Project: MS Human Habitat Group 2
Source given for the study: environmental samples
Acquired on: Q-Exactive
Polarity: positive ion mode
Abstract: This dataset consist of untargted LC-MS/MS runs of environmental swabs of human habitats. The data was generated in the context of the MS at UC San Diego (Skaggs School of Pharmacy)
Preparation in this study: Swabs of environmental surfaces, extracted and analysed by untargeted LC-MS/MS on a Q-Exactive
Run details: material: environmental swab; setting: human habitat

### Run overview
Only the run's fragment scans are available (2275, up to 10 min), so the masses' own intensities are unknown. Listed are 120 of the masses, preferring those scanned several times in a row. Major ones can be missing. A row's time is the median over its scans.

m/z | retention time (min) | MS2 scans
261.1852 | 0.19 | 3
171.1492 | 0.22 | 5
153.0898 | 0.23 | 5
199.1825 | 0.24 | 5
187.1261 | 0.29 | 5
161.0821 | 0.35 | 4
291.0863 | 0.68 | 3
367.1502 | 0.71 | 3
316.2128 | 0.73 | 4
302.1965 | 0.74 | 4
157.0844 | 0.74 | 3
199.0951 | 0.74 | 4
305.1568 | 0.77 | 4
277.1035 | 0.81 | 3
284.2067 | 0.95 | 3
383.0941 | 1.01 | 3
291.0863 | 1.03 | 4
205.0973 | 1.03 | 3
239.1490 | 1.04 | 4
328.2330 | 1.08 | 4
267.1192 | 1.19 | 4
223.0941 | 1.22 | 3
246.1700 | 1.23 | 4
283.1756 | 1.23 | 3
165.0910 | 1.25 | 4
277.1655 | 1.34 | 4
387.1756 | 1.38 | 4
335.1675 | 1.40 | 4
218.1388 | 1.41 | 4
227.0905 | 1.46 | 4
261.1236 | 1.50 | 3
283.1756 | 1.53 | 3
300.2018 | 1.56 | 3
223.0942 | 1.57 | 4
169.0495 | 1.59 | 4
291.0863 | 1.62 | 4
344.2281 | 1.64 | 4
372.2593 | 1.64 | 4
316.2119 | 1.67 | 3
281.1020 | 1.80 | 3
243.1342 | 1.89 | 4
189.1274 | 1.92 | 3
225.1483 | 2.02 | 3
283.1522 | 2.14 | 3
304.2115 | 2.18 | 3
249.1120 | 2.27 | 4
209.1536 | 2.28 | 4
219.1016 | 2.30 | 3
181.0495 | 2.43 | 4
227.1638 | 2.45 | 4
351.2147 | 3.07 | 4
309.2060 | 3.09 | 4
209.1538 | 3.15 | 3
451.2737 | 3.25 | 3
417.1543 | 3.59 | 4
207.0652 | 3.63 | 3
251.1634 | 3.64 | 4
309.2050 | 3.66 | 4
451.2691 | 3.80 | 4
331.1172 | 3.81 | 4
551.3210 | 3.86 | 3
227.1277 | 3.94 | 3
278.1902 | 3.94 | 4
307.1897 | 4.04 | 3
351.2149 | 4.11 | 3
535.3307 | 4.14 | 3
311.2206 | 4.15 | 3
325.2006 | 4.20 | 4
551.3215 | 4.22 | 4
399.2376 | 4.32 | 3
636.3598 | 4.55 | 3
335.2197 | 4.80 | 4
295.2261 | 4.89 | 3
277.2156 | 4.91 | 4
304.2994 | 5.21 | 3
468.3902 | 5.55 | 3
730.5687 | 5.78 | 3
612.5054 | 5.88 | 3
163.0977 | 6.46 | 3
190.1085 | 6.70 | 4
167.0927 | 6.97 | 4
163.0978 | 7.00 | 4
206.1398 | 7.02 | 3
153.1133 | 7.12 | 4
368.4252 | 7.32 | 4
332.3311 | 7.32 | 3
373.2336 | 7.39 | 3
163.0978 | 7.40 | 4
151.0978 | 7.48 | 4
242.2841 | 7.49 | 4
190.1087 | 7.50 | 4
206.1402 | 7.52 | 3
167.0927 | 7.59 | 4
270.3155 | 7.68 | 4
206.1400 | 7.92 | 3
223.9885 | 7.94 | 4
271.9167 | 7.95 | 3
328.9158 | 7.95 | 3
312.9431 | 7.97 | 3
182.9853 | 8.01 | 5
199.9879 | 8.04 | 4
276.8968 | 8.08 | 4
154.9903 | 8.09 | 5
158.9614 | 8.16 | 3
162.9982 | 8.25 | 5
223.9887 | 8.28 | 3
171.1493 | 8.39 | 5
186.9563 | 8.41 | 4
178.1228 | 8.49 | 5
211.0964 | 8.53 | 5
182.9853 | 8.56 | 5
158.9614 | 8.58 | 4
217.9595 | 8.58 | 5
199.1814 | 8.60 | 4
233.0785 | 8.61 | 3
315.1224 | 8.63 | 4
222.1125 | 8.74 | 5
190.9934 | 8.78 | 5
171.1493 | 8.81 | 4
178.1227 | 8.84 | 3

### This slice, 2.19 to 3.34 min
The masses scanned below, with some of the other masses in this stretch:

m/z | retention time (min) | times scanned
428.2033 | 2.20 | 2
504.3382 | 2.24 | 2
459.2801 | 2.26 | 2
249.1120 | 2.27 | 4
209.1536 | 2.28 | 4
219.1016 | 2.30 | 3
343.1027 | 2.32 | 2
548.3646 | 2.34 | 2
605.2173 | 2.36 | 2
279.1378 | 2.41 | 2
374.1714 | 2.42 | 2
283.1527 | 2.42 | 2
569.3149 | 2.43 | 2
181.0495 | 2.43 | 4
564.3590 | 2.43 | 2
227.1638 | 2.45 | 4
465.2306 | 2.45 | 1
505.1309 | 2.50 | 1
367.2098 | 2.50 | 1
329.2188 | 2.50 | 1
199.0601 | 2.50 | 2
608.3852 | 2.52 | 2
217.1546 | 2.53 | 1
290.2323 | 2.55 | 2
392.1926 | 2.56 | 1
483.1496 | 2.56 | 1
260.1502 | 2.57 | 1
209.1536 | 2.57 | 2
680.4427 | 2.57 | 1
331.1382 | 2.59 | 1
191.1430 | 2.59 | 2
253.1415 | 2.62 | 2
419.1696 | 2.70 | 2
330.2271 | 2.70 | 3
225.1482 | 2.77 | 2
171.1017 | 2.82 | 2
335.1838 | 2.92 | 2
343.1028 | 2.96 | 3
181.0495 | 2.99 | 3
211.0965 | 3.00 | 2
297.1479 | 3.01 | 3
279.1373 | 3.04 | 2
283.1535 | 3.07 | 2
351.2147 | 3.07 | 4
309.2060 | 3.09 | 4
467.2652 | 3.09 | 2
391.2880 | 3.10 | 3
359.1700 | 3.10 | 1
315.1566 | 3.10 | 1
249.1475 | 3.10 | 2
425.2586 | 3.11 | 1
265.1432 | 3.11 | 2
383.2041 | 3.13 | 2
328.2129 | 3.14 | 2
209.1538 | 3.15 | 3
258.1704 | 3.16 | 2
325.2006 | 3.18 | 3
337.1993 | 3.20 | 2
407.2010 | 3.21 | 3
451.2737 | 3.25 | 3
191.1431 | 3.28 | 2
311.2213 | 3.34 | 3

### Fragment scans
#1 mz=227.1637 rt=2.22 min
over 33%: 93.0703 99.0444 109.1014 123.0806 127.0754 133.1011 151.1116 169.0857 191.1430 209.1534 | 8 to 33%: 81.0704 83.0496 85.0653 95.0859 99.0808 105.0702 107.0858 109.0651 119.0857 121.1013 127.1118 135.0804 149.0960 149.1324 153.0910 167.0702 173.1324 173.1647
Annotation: Likely formula C13H22O3 ([M+H]+, ion C13H23O3+).
Assigned peaks:
81.0704: C6H9+ loss of C7H14O3
83.0496: C5H7O+ loss of C8H16O2
85.0653: C5H9O+ loss of C8H14O2
93.0703: C7H9+ loss of C6H14O3
95.0859: C7H11+ loss of C6H12O3
99.0444: C5H7O2+ loss of C8H16O
99.0808: C6H11O+ loss of C7H12O2
105.0702: C8H9+
107.0858: C8H11+ loss of C5H12O3
109.0651: C7H9O+ loss of C6H14O2
109.1014: C8H13+ loss of C5H10O3
119.0857: C9H11+
121.1013: C9H13+ loss of C4H10O3
127.0754: C7H11O2+ loss of C6H12O
127.1118: C8H15O+ loss of C5H8O2
133.1011: C10H13+
149.0960: C10H13O+
149.1324: C11H17+ loss of C2H6O3
151.1116: C10H15O+ loss of C3H8O2
153.0910: C9H13O2+ loss of C4H10O
169.0857: C9H13O3+ loss of C4H10
173.1324: C13H17+ loss of 3 H2O
191.1430: C13H19O+ loss of 2 H2O
209.1534: C13H21O2+ loss of H2O

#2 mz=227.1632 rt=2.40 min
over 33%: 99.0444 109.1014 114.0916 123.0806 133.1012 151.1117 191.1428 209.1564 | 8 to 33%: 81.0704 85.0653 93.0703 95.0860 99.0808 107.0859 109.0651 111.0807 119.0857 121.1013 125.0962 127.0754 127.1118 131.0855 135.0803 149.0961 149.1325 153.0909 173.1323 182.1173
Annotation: Likely formula C13H22O3 ([M+H]+, ion C13H23O3+).
Assigned peaks:
81.0704: C6H9+ loss of C7H14O3
85.0653: C5H9O+ loss of C8H14O2
93.0703: C7H9+ loss of C6H14O3
95.0860: C7H11+ loss of C6H12O3
99.0444: C5H7O2+ loss of C8H16O
99.0808: C6H11O+ loss of C7H12O2
107.0859: C8H11+ loss of C5H12O3
109.0651: C7H9O+ loss of C6H14O2
109.1014: C8H13+ loss of C5H10O3
111.0807: C7H11O+ loss of C6H12O2
119.0857: C9H11+
121.1013: C9H13+ loss of C4H10O3
127.0754: C7H11O2+ loss of C6H12O
127.1118: C8H15O+ loss of C5H8O2
131.0855: C10H11+
133.1012: C10H13+
149.0961: C10H13O+
149.1325: C11H17+ loss of C2H6O3
151.1117: C10H15O+ loss of C3H8O2
153.0909: C9H13O2+ loss of C4H10O
173.1323: C13H17+ loss of 3 H2O
191.1428: C13H19O+ loss of 2 H2O
Chance of each structure for C13H22O3 [M+H]+:
6,6-dimethyl-2,5,10-undecanetrione, CC(=O)CCCC(C)(C)C(=O)CCC(C)=O, p=0.19
not listed, p=0.81

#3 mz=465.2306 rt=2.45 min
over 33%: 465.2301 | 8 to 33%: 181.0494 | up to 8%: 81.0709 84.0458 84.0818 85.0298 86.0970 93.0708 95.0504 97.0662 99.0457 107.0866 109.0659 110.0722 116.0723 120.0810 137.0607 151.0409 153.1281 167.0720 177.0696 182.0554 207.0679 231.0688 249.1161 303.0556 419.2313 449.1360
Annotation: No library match. Formula: undetermined. Fragments with one fitting formula: 153.1281 C10H17O+, 120.0810 C8H10N+, 86.0970 C5H12N+. Often a marker: 120.0810 (phenylalanine immonium), 86.0970 (leucine or isoleucine immonium); isomers are possible.

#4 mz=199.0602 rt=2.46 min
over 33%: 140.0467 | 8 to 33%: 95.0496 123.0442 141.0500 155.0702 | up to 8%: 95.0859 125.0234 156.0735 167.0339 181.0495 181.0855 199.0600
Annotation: Neutral formula C9H10O5 ([M+H]+); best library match Syringic acid, SMILES COc1cc(C(=O)O)cc(OC)c1O. Belongs to Benzenoids / Benzene and substituted derivatives.
Assigned peaks:
95.0496: C6H7O+ loss of C3H4O4
123.0442: C7H7O2+ loss of C2H4O3
125.0234: C6H5O3+ loss of C3H6O2
140.0467: C7H8O3+•
155.0702: C8H11O3+ loss of CO2
167.0339: C8H7O4+ loss of CH4O
181.0495: C9H9O4+ loss of H2O
199.0600: precursor

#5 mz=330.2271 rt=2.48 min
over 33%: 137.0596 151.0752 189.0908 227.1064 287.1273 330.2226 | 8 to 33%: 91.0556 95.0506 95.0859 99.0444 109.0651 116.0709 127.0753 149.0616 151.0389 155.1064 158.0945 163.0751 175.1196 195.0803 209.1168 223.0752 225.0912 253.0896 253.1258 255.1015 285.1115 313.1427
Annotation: Best ion formula, uncertain: C17H32NO5+.
Assigned peaks:
95.0859: C7H11+
99.0444: C5H7O2+
109.0651: C7H9O+
127.0753: C7H11O2+
137.0596: C8H9O2+
151.0389: C8H7O3+
151.0752: C9H11O2+
155.1064: C9H15O2+ loss of C8H17NO3
163.0751: C10H11O2+

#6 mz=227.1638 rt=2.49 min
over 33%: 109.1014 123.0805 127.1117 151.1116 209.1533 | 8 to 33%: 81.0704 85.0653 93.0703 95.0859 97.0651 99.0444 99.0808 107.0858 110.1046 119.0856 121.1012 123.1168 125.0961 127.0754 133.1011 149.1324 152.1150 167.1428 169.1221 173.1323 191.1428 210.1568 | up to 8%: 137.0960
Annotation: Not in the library, but it fragments like 7-methylidene-10-oxo-4-propan-2-ylundec-5-enoic acid (C=C(C=CC(CCC(=O)O)C(C)C)CCC(C)=O) offset by -26.0157 = -C2H2. So [M+H]+ of C13H22O3. The scaffold is a hypothesis.
Assigned peaks:
81.0704: C6H9+ loss of C7H14O3
85.0653: C5H9O+ loss of C8H14O2
93.0703: C7H9+ loss of C6H14O3
95.0859: C7H11+ loss of C6H12O3
97.0651: C6H9O+ loss of C7H14O2
99.0444: C5H7O2+ loss of C8H16O
107.0858: C8H11+ loss of C5H12O3
109.1014: C8H13+ loss of C5H10O3
119.0856: C9H11+
121.1012: C9H13+ loss of C4H10O3
123.1168: C9H15+ loss of C4H8O3
127.0754: C7H11O2+ loss of C6H12O
127.1117: C8H15O+ loss of C5H8O2
133.1011: C10H13+
137.0960: C9H13O+ loss of C4H10O2
149.1324: C11H17+ loss of C2H6O3
151.1116: C10H15O+ loss of C3H8O2
167.1428: C11H19O+ loss of C2H4O2
169.1221: C10H17O2+ loss of C3H6O
173.1323: C13H17+ loss of 3 H2O
191.1428: C13H19O+ loss of 2 H2O
209.1533: C13H21O2+ loss of H2O

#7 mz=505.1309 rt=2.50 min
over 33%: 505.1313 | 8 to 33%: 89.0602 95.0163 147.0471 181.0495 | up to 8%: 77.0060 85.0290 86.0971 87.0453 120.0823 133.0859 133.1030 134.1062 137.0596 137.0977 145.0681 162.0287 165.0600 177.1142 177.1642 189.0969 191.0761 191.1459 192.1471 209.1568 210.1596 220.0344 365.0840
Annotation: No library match. Formula: undetermined. Fragments with one fitting formula: 89.0602 C4H9O2+, 86.0971 C5H12N+, 85.0290 C4H5O2+. Often a marker: 89.0602 (polyethylene glycol unit), 86.0971 (leucine or isoleucine immonium); isomers are possible.

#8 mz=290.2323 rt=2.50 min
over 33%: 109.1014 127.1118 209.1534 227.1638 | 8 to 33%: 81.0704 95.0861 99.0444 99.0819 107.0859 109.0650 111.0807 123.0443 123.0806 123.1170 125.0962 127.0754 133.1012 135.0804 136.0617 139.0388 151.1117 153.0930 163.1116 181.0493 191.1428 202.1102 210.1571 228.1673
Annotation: Likely formula C15H28O4 ([M+NH4]+, ion C15H32NO4+).
Assigned peaks:
81.0704: C6H9+
95.0861: C7H11+
99.0444: C5H7O2+
107.0859: C8H11+
109.0650: C7H9O+
109.1014: C8H13+
111.0807: C7H11O+
123.0443: C7H7O2+
123.1170: C9H15+
127.0754: C7H11O2+
127.1118: C8H15O+ loss of C7H17NO3
133.1012: C10H13+
135.0804: C9H11O+
151.1117: C10H15O+
191.1428: C13H19O+
209.1534: C13H21O2+
227.1638: C13H23O3+

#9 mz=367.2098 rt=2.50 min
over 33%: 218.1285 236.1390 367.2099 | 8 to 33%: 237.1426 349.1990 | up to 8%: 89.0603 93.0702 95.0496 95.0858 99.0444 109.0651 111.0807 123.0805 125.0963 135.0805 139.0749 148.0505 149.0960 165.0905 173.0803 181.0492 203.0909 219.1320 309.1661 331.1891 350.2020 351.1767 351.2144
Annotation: Tentatively delta14-9-PhytoF, CCC(O)C=CC(O)C1CC(O)C(CCCCCCCC(=O)O)O1 or a related isomer (C18H32O6, [M+Na]+).
Assigned peaks:
99.0444: C5H7O2+
349.1990: C18H30NaO5+ loss of H2O
367.2099: precursor
Chance of each structure for C18H32O6 [M+Na]+:
delta14-9-PhytoF, CCC(O)C=CC(O)C1CC(O)C(CCCCCCCC(=O)O)O1, p=0.14
delta10-13-PhytoF, CCC1OC(C(O)C=CC(O)CCCCCCCC(=O)O)CC1O, p=0.06
delta14-10-PhytoF, CCC(O)C=CC1OC(C(O)CCCCCCCC(=O)O)CC1O, p=0.06
FA 18:2+4O, CCC(O)C1CC(O)C(C=CC(O)CCCCCCCC(=O)O)O1, p=0.06
CCC(O)C1CC(O)C(CC=CCC(O)CCCCCC(=O)O)O1, p=0.05
not listed, p=0.63

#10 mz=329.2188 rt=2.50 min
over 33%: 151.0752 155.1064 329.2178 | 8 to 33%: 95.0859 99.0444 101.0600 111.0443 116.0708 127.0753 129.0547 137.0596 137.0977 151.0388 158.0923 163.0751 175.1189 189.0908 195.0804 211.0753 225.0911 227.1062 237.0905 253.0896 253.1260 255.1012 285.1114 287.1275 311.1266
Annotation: Best ion formula, uncertain: C15H29N4O4+. This spectrum alone may not be enough to confirm it.
Assigned peaks:
95.0859: C7H11+
99.0444: C5H7O2+
101.0600: C5H9O2+
111.0443: C6H7O2+
116.0708: C5H10NO2+
127.0753: C7H11O2+
129.0547: C6H9O3+
137.0596: C8H9O2+ loss of C7H20N4O2
151.0388: C8H7O3+
151.0752: C9H11O2+ loss of C6H18N4O2
155.1064: C9H15O2+ loss of C6H14N4O2
158.0923: C6H12N3O2+ loss of C9H17NO2
163.0751: C10H11O2+
175.1189: C6H15N4O2+ loss of C9H14O2
189.0908: C12H13O2+
329.2178: precursor

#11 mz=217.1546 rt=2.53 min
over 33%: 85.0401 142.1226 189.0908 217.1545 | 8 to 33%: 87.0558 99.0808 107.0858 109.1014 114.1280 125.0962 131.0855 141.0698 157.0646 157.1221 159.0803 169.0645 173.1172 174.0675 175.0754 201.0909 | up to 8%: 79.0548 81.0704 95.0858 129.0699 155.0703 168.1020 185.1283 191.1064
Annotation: Best ion formula, uncertain: C10H21N2O3+.
Assigned peaks:
79.0548: C6H7+
81.0704: C6H9+ loss of C4H12N2O3
85.0401: C3H5N2O+ loss of C7H16O2
87.0558: C3H7N2O+ loss of C7H14O2
95.0858: C7H11+ loss of C3H10N2O3
99.0808: C6H11O+ loss of C4H10N2O2
107.0858: C8H11+
109.1014: C8H13+ loss of C2H8N2O3
114.1280: C7H16N+ loss of C3H5NO3
142.1226: C8H16NO+ loss of C2H5NO2
157.1221: C9H17O2+ loss of CH4N2O
168.1020: C9H14NO2+
173.1172: C9H17O3+ loss of CH4N2
185.1283: C9H17N2O2+ loss of CH4O
217.1545: precursor

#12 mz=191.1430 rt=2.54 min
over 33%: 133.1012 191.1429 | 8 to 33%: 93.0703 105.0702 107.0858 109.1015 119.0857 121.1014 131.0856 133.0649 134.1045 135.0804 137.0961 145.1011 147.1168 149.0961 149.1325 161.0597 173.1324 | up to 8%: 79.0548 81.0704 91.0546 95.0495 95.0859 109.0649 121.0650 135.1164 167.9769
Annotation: The ion is C13H19O+.
Assigned peaks:
79.0548: C6H7+ loss of C7H12O
81.0704: C6H9+ loss of C7H10O
91.0546: C7H7+ loss of C6H12O
93.0703: C7H9+ loss of C6H10O
95.0495: C6H7O+ loss of C7H12
95.0859: C7H11+ loss of C6H8O
105.0702: C8H9+ loss of C5H10O
107.0858: C8H11+ loss of C5H8O
109.0649: C7H9O+ loss of C6H10
109.1015: C8H13+ loss of C5H6O
119.0857: C9H11+ loss of C4H8O
121.0650: C8H9O+ loss of C5H10
121.1014: C9H13+ loss of C4H6O
131.0856: C10H11+ loss of C3H8O
133.0649: C9H9O+ loss of C4H10
133.1012: C10H13+ loss of C3H6O
135.0804: C9H11O+ loss of C4H8
135.1164: C10H15+ loss of C3H4O
137.0961: C9H13O+ loss of C4H6
145.1011: C11H13+ loss of C2H6O
147.1168: C11H15+ loss of C2H4O
149.0961: C10H13O+ loss of C3H6
149.1325: C11H17+ loss of C2H2O
173.1324: C13H17+ loss of H2O
191.1429: precursor

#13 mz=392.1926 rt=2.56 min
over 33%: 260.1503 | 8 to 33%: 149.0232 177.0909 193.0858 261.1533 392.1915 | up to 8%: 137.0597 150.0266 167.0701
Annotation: Probably not a sample metabolite as such: magnesium adduct ion, MgC16H33N2O5Cl+.

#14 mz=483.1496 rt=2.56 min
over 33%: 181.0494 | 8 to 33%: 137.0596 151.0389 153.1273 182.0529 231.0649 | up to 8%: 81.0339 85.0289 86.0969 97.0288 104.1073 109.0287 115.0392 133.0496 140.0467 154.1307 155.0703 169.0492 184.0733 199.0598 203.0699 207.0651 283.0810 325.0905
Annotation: Likely formula C22H26O12 ([M+H]+, ion C22H27O12+). Likely class: Tannins.
Assigned peaks:
115.0392: C5H7O3+
137.0596: C8H9O2+
151.0389: C8H7O3+
153.1273: C10H17O+
181.0494: C9H9O4+
231.0649: C13H11O4+
Chance of each structure for C22H26O12 [M+H]+:
COc1cc(OC2OC(COC(=O)c3cc(OC)c(O)c(OC)c3)C(O)C(O)C2O)ccc1O, p=0.13
4-Hydroxy-2-methoxyphenol 1-O-(6-O-syringoyl)glucoside, COc1cc(O)ccc1OC1OC(COC(=O)c2cc(OC)c(O)c(OC)c2)C(O)C(O)C1O, p=0.07
not listed, p=0.80

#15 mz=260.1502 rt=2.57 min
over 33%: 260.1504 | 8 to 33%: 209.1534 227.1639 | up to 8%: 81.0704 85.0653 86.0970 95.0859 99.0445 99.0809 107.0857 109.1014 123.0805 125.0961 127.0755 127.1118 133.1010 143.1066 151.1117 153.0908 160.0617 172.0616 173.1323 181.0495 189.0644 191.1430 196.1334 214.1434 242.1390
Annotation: Best ion formula, uncertain: C12H22NO5+. This scan alone may not settle the call.
Assigned peaks:
81.0704: C6H9+ loss of C6H13NO5
85.0653: C5H9O+ loss of C7H13NO4
95.0859: C7H11+ loss of C5H11NO5
99.0445: C5H7O2+ loss of C7H15NO3
99.0809: C6H11O+ loss of C6H11NO4
107.0857: C8H11+ loss of C4H11NO5
109.1014: C8H13+ loss of C4H9NO5
127.0755: C7H11O2+ loss of C5H11NO3
127.1118: C8H15O+ loss of C4H7NO4
133.1010: C10H13+
143.1066: C8H15O2+ loss of C4H7NO3
151.1117: C10H15O+ loss of C2H7NO4
153.0908: C9H13O2+ loss of C3H9NO3
196.1334: C11H18NO2+ loss of CH2O2 + H2O
214.1434: C11H20NO3+ loss of CH2O2
242.1390: C12H20NO4+ loss of H2O
260.1504: precursor

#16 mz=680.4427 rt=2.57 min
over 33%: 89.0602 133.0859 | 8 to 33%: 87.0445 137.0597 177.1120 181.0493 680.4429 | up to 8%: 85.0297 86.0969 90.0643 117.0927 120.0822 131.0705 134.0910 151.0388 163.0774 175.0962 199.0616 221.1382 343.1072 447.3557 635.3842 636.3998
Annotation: Tentatively OCCOCCOCCOCCOCCOCCOCCCCOCCOCCOCCOCCOCCOCCOCCO or a related isomer (C30H62O15, [M+NH4]+).
Assigned peaks:
87.0445: C4H7O2+
89.0602: C4H9O2+
131.0705: C6H11O3+
133.0859: C6H13O3+
137.0597: C8H9O2+
151.0388: C8H7O3+
177.1120: C8H17O4+
181.0493: C9H9O4+
221.1382: C10H21O5+
635.3842: C28H59O15+ loss of C2H7N
680.4429: precursor

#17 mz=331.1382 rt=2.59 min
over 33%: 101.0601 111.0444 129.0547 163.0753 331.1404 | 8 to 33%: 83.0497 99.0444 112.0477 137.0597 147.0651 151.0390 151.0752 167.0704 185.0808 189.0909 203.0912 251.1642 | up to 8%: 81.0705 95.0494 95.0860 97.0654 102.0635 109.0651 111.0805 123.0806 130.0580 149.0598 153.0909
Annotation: Likely formula C15H22O8 ([M+H]+, ion C15H23O8+).
Assigned peaks:
81.0705: C6H9+
83.0497: C5H7O+
95.0494: C6H7O+
95.0860: C7H11+
97.0654: C6H9O+
99.0444: C5H7O2+
101.0601: C5H9O2+
109.0651: C7H9O+
111.0444: C6H7O2+
111.0805: C7H11O+
129.0547: C6H9O3+
137.0597: C8H9O2+ loss of C7H14O6
147.0651: C6H11O4+ loss of C9H12O4
149.0598: C9H9O2+ loss of C6H14O6
151.0390: C8H7O3+ loss of C7H16O5
151.0752: C9H11O2+ loss of C6H12O6
153.0909: C9H13O2+ loss of C6H10O6
163.0753: C10H11O2+ loss of C5H12O6
167.0704: C9H11O3+ loss of C6H12O5
185.0808: C9H13O4+ loss of C6H10O4
189.0909: C12H13O2+
203.0912: C9H15O5+ loss of C6H8O3
331.1404: precursor

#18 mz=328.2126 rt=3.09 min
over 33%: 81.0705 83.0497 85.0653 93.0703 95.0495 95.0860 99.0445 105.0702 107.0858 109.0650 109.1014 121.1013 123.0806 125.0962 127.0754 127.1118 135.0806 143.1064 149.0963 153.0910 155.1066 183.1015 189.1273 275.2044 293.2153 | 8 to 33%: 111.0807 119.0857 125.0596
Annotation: Best ion formula, uncertain: C17H30NO5+. Another ion of the same compound would help confirm this.
Assigned peaks:
81.0705: C6H9+
83.0497: C5H7O+
85.0653: C5H9O+
93.0703: C7H9+
95.0495: C6H7O+
95.0860: C7H11+
99.0445: C5H7O2+
105.0702: C8H9+
107.0858: C8H11+
109.0650: C7H9O+
109.1014: C8H13+
111.0807: C7H11O+
119.0857: C9H11+
121.1013: C9H13+
125.0596: C7H9O2+
127.0754: C7H11O2+
127.1118: C8H15O+
135.0806: C9H11O+ loss of C8H19NO4
143.1064: C8H15O2+ loss of C9H15NO3
149.0963: C10H13O+ loss of C7H17NO4
153.0910: C9H13O2+ loss of C8H17NO3
155.1066: C9H15O2+ loss of C8H15NO3
183.1015: C10H15O3+ loss of C7H15NO2

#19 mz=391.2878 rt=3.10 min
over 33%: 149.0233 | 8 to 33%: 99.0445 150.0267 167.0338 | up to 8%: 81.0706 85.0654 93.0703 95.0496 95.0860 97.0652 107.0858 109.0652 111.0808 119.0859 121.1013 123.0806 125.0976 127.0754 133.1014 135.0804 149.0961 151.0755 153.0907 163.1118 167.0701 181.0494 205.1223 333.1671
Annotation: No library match. Candidate ion formulas, none certain: C21H43O4S+, score 0.28. Fragments with one fitting formula: 109.0652 C7H9O+, 107.0858 C8H11+, 99.0445 C5H7O2+.

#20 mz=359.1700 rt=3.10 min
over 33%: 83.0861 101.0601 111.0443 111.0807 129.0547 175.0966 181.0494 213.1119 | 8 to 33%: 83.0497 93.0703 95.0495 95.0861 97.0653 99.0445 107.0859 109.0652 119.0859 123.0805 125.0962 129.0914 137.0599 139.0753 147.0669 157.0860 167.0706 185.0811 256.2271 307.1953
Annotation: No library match. Candidate ion formulas, none certain: C17H27O8+, score 0.86. The first would be C17H26O8 as [M+H]+. If C17H27O8+: peaks explained: 213.1119 C11H17O4+, 185.0811 C9H13O4+, 181.0494 C9H9O4+, 175.0966 C8H15O4+, 167.0706 C9H11O3+, 157.0860 C8H13O3+, 139.0753 C8H11O2+, 137.0599 C8H9O2+, 129.0914 C7H13O2+, 129.0547 C6H9O3+, 119.0859 C9H11+, 111.0807 C7H11O+, 111.0443 C6H7O2+, 109.0652 C7H9O+, 107.0859 C8H11+, 101.0601 C5H9O2+, 99.0445 C5H7O2+, 97.0653 C6H9O+, 95.0861 C7H11+, 95.0495 C6H7O+, 93.0703 C7H9+, 83.0861 C6H11+, 83.0497 C5H7O+. Neutral losses: C6H10O4 to 213.1119.

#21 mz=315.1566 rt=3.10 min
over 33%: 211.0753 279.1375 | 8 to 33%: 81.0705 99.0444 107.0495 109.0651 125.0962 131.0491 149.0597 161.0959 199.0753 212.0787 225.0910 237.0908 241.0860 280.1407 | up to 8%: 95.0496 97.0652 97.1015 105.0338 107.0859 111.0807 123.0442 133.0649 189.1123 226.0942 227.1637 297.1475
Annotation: Best ion formula, uncertain: C17H24NaO4+. Another ion of the same compound would help confirm this.

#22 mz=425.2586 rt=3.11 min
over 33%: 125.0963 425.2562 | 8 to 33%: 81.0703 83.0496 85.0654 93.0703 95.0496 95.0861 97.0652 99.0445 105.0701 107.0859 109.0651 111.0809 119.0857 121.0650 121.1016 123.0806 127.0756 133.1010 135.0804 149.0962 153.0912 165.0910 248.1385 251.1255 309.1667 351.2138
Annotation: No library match. Candidate ion formulas, none certain: C21H37N4O3S+, score 0.08. Fragments with one fitting formula: 149.0962 C10H13O+, 133.1010 C10H13+, 127.0756 C7H11O2+, 121.1016 C9H13+, 121.0650 C8H9O+, 119.0857 C9H11+, 111.0809 C7H11O+, 109.0651 C7H9O+, 107.0859 C8H11+, 105.0701 C8H9+, 99.0445 C5H7O2+, 97.0652 C6H9O+, 95.0861 C7H11+, 95.0496 C6H7O+, 93.0703 C7H9+, 85.0654 C5H9O+, 83.0496 C5H7O+, 81.0703 C6H9+.

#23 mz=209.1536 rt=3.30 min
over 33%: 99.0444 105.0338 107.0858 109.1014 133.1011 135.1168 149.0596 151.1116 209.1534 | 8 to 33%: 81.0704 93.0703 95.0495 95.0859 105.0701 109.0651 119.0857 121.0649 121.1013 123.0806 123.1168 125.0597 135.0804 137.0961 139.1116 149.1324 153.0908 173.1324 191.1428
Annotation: Likely formula C13H20O2 ([M+H]+, ion C13H21O2+).
Assigned peaks:
81.0704: C6H9+ loss of C7H12O2
93.0703: C7H9+ loss of C6H12O2
95.0495: C6H7O+ loss of C7H14O
95.0859: C7H11+ loss of C6H10O2
99.0444: C5H7O2+ loss of C8H14
105.0338: C7H5O+
105.0701: C8H9+ loss of C5H12O2
107.0858: C8H11+ loss of C5H10O2
109.0651: C7H9O+ loss of C6H12O
109.1014: C8H13+ loss of C5H8O2
119.0857: C9H11+ loss of C4H10O2
121.0649: C8H9O+ loss of C5H12O
121.1013: C9H13+ loss of C4H8O2
123.1168: C9H15+ loss of C4H6O2
125.0597: C7H9O2+ loss of C6H12
133.1011: C10H13+ loss of C3H8O2
135.0804: C9H11O+ loss of C4H10O
135.1168: C10H15+ loss of C3H6O2
137.0961: C9H13O+ loss of C4H8O
139.1116: C9H15O+ loss of C4H6O
149.1324: C11H17+ loss of C2H4O2
151.1116: C10H15O+ loss of C3H6O
153.0908: C9H13O2+ loss of C4H8
173.1324: C13H17+ loss of 2 H2O
191.1428: C13H19O+ loss of H2O
209.1534: precursor
Chance of each structure for C13H20O2 [M+H]+:
CC(=O)C=CC12OC1(C)CCCC2(C)C, p=0.07
CC1=CC(=O)CC(C)(C)C1C=CC(C)O, p=0.06
not listed, p=0.87

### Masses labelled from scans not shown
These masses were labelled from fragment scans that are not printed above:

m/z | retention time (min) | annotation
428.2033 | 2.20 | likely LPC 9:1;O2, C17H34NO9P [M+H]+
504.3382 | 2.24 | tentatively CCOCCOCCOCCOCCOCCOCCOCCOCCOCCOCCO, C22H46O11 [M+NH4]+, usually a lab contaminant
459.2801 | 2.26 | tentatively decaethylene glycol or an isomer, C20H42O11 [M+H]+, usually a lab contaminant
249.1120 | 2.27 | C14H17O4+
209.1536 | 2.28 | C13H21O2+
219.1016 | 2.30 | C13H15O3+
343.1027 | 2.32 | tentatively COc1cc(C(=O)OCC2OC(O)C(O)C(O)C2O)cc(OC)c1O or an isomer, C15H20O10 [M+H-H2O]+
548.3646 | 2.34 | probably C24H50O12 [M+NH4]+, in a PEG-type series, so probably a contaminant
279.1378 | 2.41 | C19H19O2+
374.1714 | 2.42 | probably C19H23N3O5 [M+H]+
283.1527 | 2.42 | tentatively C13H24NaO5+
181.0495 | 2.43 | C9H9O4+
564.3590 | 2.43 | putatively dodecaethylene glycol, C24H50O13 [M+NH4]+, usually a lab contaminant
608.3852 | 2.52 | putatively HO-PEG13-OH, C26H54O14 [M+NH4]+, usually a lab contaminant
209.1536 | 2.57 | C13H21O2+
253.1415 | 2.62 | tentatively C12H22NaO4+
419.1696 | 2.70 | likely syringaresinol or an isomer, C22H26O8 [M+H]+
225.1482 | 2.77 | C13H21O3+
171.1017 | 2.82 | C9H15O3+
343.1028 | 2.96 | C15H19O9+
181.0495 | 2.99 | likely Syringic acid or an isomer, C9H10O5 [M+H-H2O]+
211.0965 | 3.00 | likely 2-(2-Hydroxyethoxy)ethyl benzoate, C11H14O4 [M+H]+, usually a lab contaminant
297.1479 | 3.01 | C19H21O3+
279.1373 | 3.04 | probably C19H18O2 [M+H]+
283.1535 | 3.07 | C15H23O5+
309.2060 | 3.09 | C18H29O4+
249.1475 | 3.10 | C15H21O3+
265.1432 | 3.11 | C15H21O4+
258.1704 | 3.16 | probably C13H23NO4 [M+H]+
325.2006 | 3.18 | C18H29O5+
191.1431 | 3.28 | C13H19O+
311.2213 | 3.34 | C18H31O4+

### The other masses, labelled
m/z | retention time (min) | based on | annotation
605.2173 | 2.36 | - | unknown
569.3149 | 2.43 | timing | probably [M+Na]+ of the molecule that gives 564.3590 (putatively dodecaethylene glycol), usually a lab contaminant
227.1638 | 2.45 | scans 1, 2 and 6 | probably C13H22O3 [M+H]+
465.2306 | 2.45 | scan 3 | unknown
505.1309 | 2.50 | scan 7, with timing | probably [M+Na]+ of the molecule that gives 483.1496 (C22H26O12)
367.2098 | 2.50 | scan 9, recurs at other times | tentatively delta14-9-PhytoF or an isomer, C18H32O6 [M+Na]+ (perhaps background, or a peak's tail)
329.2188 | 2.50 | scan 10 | tentatively C15H29N4O4+
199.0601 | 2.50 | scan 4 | putatively Syringic acid, C9H10O5 [M+H]+
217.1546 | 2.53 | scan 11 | tentatively C10H21N2O3+
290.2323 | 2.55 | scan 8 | probably C15H28O4 [M+NH4]+
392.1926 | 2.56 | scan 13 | probably a magnesium adduct ion
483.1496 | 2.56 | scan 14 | probably C22H26O12 [M+H]+
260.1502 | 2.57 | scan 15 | tentatively C12H22NO5+
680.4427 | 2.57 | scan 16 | tentatively OCCOCCOCCOCCOCCOCCOCCCCOCCOCCOCCOCCOCCOCCOCCO or an isomer, C30H62O15 [M+NH4]+, usually a lab contaminant
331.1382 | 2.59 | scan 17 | probably C15H22O8 [M+H]+
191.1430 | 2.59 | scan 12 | C13H19O+
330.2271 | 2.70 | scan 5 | tentatively C17H32NO5+
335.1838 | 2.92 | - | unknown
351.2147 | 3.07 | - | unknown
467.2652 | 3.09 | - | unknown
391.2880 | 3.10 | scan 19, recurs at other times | unknown (perhaps background, or a peak's tail)
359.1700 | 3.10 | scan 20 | unknown
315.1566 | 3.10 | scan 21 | tentatively C17H24NaO4+
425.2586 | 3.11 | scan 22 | unknown
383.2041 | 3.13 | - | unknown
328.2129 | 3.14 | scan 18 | tentatively C17H30NO5+
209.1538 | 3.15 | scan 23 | probably C13H20O2 [M+H]+
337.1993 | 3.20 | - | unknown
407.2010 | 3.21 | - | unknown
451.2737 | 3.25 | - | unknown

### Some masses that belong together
- At 2.43 min, 2 masses probably come from one molecule, putatively dodecaethylene glycol (C24H50O13), usually a lab contaminant: 564.3590 [M+NH4]+ and 569.3149 [M+Na]+.
- At 2.56 min, 2 masses probably come from one molecule, C22H26O12: 483.1496 [M+H]+ and 505.1309 [M+Na]+.